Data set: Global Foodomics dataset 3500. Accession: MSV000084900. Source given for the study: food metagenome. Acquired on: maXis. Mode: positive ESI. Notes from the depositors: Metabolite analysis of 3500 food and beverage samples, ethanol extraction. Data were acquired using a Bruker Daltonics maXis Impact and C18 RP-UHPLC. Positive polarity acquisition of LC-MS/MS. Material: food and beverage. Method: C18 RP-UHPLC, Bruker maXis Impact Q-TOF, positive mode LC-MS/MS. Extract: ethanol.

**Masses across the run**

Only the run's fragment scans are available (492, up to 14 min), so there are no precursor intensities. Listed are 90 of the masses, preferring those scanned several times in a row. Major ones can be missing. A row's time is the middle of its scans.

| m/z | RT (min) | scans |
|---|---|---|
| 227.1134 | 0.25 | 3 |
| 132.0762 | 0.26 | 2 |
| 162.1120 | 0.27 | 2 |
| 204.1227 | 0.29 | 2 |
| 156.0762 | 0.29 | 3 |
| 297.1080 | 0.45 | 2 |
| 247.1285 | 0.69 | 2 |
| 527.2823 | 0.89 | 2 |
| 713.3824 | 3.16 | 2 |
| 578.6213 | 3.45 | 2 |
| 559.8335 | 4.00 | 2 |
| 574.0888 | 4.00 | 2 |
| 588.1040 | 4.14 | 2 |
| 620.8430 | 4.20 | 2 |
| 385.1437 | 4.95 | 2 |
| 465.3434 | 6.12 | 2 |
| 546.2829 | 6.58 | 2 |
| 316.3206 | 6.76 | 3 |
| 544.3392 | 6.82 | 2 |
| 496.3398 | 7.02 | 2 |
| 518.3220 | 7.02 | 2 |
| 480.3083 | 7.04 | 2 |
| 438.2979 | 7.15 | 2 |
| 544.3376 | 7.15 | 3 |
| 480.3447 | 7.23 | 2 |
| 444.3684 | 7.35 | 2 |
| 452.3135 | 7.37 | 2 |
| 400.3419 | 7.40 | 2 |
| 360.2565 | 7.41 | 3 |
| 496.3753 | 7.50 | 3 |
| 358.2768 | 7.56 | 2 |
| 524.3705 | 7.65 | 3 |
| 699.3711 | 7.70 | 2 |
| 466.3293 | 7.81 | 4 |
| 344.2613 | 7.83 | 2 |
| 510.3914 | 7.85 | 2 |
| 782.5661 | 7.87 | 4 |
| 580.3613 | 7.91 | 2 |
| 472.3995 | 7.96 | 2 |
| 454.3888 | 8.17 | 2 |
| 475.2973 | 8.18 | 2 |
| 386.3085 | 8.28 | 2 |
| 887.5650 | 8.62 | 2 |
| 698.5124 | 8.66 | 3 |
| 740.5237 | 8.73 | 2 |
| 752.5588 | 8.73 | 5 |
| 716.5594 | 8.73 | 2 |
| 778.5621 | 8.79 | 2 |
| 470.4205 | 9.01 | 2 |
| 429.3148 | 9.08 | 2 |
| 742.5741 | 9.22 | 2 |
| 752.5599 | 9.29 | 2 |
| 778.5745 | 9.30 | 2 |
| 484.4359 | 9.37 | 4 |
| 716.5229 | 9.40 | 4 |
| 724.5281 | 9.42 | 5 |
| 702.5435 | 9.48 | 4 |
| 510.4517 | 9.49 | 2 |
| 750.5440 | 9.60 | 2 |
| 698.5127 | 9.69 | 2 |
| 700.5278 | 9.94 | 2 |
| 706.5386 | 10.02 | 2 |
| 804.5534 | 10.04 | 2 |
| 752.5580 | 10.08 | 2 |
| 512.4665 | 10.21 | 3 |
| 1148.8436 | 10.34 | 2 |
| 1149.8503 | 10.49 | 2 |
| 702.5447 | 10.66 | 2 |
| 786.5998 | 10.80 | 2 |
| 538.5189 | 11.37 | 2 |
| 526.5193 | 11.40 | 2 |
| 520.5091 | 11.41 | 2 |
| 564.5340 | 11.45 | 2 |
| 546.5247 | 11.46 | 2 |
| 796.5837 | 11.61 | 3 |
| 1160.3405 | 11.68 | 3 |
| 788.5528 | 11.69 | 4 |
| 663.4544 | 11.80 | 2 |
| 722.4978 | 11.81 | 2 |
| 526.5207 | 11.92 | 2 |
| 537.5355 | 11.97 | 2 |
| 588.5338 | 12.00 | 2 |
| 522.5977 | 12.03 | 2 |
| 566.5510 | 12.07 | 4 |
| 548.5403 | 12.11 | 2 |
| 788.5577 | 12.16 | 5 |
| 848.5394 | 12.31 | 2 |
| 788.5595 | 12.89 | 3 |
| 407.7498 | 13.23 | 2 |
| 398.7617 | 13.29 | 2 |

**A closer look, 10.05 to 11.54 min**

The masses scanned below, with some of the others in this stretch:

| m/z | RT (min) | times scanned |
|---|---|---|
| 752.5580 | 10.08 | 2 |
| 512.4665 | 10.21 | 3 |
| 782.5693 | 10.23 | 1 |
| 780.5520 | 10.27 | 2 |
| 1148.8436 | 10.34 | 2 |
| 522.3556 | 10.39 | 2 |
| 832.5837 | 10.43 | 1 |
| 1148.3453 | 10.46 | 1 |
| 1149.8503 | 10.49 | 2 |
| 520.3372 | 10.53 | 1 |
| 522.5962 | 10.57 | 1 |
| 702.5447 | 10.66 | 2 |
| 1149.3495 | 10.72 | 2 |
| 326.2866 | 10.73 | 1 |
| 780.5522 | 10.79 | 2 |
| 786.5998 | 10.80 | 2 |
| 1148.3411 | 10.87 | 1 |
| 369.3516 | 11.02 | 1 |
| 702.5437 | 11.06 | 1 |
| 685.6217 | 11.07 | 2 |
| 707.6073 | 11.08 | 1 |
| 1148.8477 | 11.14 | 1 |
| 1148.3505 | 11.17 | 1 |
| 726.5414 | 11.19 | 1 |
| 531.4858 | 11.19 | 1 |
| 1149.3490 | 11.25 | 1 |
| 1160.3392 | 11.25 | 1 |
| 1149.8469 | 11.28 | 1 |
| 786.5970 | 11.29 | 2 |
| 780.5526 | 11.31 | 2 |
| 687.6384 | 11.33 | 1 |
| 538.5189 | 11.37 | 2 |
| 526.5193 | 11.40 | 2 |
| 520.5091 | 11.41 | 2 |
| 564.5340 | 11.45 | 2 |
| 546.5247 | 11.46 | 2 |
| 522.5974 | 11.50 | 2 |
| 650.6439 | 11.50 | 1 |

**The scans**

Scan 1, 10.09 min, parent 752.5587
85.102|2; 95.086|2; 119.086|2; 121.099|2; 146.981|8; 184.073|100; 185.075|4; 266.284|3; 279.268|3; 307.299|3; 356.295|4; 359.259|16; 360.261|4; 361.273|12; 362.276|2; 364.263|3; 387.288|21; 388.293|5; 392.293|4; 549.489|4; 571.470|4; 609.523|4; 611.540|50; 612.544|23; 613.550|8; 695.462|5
The ion is C43H79NO7P+. (p = 0.92). Likely class: Glycerophospholipids.
Peaks:
611.540: C41H71O3+
571.470: C37H63O4+
387.288: C25H39O3+
361.273: C23H37O3+
356.295: C24H38NO+

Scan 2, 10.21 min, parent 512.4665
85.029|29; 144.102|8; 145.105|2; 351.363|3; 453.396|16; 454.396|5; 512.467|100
acylcarnitine; CAR 24:0; C31H61NO4; [M+H]+.
Peaks:
512.467: precursor
351.363: C24H47O+
144.102: C7H14NO2+
85.029: C4H5O2+

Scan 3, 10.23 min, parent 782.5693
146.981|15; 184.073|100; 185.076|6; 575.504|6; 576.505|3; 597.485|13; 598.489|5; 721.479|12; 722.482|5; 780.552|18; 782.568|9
Best ion formula, uncertain: C44H81NO8P+. (p = 0.70).
Peaks:
782.568: precursor
575.504: C37H67O4+

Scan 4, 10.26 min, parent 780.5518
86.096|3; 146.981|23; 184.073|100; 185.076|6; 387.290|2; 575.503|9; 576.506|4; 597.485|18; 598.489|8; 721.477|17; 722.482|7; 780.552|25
Best ion formula, uncertain: C42H80NNaO8P+. (p = 0.62). Likely class: Glycerophospholipids.
Peaks:
780.552: precursor
721.477: C39H71NaO8P+ loss of C3H9N
575.503: C37H67O4+
146.981: C2H5NaO4P+

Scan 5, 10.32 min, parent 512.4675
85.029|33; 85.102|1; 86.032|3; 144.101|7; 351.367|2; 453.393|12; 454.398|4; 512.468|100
Fragments are those of a acylcarnitine. Mass fits CAR 24:0, C31H61NO4, as [M+H]+.
Peaks:
512.468: precursor
453.393: C28H53O4+ loss of C3H9N
144.101: C7H14NO2+
85.029: C4H5O2+

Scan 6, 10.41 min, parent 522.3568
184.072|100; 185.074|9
The ion is C26H53NO7P+. (p = 1.00) Likely class: Glycerophospholipids.

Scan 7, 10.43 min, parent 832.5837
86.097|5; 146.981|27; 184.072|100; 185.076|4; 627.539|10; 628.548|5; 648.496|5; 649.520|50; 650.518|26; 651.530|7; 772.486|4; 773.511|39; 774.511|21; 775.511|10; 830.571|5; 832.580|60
Best ion formula, uncertain: C46H84NNaO8P+. (p = 0.61). Likely class: Glycerophospholipids.
Peaks:
832.580: precursor
774.511: C43H76NaO8P+•
649.520: C43H69O4+
146.981: C2H5NaO4P+
86.097: C5H12N+

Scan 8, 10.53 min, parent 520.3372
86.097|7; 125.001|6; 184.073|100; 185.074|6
Probably LPC 18:2, C26H50NO7P, as [M+H]+. (p = 0.84).
Peaks:
86.097: C5H12N+

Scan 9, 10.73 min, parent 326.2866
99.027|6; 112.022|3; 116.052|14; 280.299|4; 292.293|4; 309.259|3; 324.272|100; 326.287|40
Tentative formulas, best first: C20H40NS+, score 0.15. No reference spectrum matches.

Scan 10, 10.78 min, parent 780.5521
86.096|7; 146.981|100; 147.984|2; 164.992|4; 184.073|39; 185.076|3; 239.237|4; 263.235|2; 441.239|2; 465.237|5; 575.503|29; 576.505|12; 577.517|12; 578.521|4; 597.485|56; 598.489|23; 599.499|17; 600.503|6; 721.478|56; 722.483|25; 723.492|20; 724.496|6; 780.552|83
The ion is C42H80NNaO8P+. (p = 0.98).
Peaks:
780.552: precursor
723.492: C39H73NaO8P+ loss of C3H7N
721.478: C39H71NaO8P+ loss of C3H9N
575.503: C37H67O4+
465.237: C23H39NaO6P+
164.992: C2H7NaO5P+
146.981: C2H5NaO4P+
86.096: C5H12N+

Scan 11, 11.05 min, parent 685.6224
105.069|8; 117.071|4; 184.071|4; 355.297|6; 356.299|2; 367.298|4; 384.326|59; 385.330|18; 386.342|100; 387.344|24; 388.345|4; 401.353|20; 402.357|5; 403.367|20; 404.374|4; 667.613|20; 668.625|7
Best ion formula, uncertain: C44H81N2O3+. (p = 0.59).
Chance of each structure for C44H80N2O3 [M+H]+:
CCCCCCCCCCCCCCCCCC(=O)NCc1cccc(CNC(=O)CCCCCCCCCCC(O)CCCCCC)c1: 26%
none of these: 74%
Peaks:
667.613: C44H79N2O2+ loss of H2O
403.367: C26H47N2O+
401.353: C26H45N2O+
386.342: C26H44NO+
384.326: C26H42NO+
367.298: C26H39O+
355.297: C25H39O+
105.069: C8H9+

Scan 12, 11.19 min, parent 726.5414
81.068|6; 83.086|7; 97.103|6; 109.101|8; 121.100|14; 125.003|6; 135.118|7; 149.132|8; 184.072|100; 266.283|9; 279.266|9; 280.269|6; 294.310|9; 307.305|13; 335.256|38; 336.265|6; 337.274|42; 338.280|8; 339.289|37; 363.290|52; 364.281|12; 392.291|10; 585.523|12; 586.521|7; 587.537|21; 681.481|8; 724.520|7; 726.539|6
The ion is C41H77NO7P+. (p = 0.95).
Peaks:
726.539: precursor
681.481: C39H70O7P+ loss of C2H7N
587.537: C39H71O3+
585.523: C39H69O3+
392.291: C20H43NO4P+
339.289: C21H39O3+
338.280: C17H41NO3P+
337.274: C21H37O3+
336.265: C17H39NO3P+
335.256: C21H35O3+
279.266: C19H35O+
266.283: C18H36N+
149.132: C11H17+
121.100: C9H13+
109.101: C8H13+
83.086: C6H11+

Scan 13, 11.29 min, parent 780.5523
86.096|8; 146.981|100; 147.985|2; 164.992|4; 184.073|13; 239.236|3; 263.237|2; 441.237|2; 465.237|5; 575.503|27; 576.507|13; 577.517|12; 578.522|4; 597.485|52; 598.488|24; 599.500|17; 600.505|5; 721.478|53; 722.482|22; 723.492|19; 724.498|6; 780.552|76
The ion is C42H80NNaO8P+. (p = 0.98). Likely class: Glycerophospholipids.
Peaks:
780.552: precursor
723.492: C39H73NaO8P+ loss of C3H7N
721.478: C39H71NaO8P+ loss of C3H9N
575.503: C37H67O4+
465.237: C23H39NaO6P+
164.992: C2H7NaO5P+
146.981: C2H5NaO4P+
86.096: C5H12N+

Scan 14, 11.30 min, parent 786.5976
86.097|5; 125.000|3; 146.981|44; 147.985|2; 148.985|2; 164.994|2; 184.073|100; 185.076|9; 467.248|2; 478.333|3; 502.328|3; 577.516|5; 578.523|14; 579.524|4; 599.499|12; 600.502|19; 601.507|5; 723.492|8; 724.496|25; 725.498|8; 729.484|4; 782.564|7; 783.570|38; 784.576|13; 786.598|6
The ion is C44H85NO8P+.

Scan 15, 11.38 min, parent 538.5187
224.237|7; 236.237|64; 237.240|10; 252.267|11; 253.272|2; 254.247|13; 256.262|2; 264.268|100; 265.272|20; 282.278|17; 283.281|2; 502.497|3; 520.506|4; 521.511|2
Lipid: Cer 34:1;O2 (C34H67NO3, [M+H]+).
Peaks:
520.506: C34H66NO2+ loss of H2O
282.278: C18H36NO+
264.268: C18H34N+
254.247: C16H32NO+
252.267: C17H34N+
236.237: C16H30N+
224.237: C15H30N+

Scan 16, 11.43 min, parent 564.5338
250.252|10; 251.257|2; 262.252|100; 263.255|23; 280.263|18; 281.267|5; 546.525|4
C36H70NO3+; most likely C36H69NO3 as [M+H]+. No structure assigned. (p = 0.95).
Peaks:
280.263: C18H34NO+
262.252: C18H32N+
250.252: C17H32N+

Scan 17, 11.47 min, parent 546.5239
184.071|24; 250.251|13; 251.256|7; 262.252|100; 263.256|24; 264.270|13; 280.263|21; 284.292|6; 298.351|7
Appears at about the same time as scan 16, and together they fit one molecule, C36H69NO3, as [M+H]+ there and [M+H-H2O]+ here. Probably Cer 36:2;O2, C36H69NO3, as [M+H-H2O]+. A better scan would help confirm this. (p = 0.73).
Peaks:
280.263: C18H34NO+
262.252: C18H32N+
250.251: C17H32N+

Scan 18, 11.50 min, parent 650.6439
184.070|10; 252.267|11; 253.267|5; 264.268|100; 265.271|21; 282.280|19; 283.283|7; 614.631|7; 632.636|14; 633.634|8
[M+H]+ of Cer 18:1;O2/24:0, C42H83NO3 (rule-based lipid annotation).
Peaks:
264.268: C18H34N+
252.267: C17H34N+

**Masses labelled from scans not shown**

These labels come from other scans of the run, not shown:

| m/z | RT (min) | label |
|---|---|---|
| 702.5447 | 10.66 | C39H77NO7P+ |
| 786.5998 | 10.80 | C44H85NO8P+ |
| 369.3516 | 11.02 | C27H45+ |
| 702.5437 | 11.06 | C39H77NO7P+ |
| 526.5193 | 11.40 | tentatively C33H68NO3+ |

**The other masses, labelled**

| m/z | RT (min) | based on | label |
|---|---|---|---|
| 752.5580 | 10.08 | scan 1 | C43H79NO7P+ |
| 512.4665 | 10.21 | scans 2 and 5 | CAR 24:0, C31H61NO4 [M+H]+ |
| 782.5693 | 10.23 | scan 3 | tentatively C44H81NO8P+ |
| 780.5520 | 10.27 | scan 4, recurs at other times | tentatively C42H80NNaO8P+ (perhaps background, or a peak's tail) |
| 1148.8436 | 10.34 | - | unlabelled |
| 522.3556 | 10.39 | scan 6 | C26H53NO7P+ |
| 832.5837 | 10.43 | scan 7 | tentatively C46H84NNaO8P+ |
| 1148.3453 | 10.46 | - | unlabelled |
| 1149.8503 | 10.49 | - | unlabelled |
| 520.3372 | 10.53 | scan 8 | likely LPC 18:2, C26H50NO7P [M+H]+ |
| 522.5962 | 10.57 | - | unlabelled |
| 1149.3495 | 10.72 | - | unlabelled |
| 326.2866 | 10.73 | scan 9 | unlabelled |
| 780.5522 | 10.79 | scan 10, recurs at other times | C42H80NNaO8P+ (perhaps background, or a peak's tail) |
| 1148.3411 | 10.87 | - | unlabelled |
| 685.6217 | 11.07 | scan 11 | tentatively C44H81N2O3+ |
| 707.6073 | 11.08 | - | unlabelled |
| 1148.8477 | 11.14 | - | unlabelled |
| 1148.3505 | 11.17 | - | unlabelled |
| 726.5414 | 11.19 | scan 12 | C41H77NO7P+ |
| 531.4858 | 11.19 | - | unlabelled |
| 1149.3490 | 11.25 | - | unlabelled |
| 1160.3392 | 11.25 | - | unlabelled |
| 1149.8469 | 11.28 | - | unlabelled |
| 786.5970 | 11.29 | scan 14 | probably C44H85NO8P+ |
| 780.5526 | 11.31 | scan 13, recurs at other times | C42H80NNaO8P+ (perhaps background, or a peak's tail) |
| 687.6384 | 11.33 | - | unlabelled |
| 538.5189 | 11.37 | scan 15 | Cer 34:1;O2, C34H67NO3 [M+H]+ |
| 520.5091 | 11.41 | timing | probably [M+H-H2O]+ of the molecule that gives 538.5189 (Cer 34:1;O2) |
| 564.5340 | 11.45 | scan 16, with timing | probably [M+H]+ of the molecule that gives 546.5247 (likely Cer 36:2;O2) |
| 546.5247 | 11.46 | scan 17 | likely Cer 36:2;O2, C36H69NO3 [M+H-H2O]+ |
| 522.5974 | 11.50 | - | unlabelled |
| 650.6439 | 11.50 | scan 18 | Cer 18:1;O2/24:0, C42H83NO3 [M+H]+ |

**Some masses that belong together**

- At 11.37 min, 2 masses probably come from one molecule, Cer 34:1;O2 (C34H67NO3): 538.5189 [M+H]+ and 520.5091 [M+H-H2O]+.
- At 11.46 min, 2 masses probably come from one molecule, likely Cer 36:2;O2 (C36H69NO3): 546.5247 [M+H-H2O]+ and 564.5340 [M+H]+.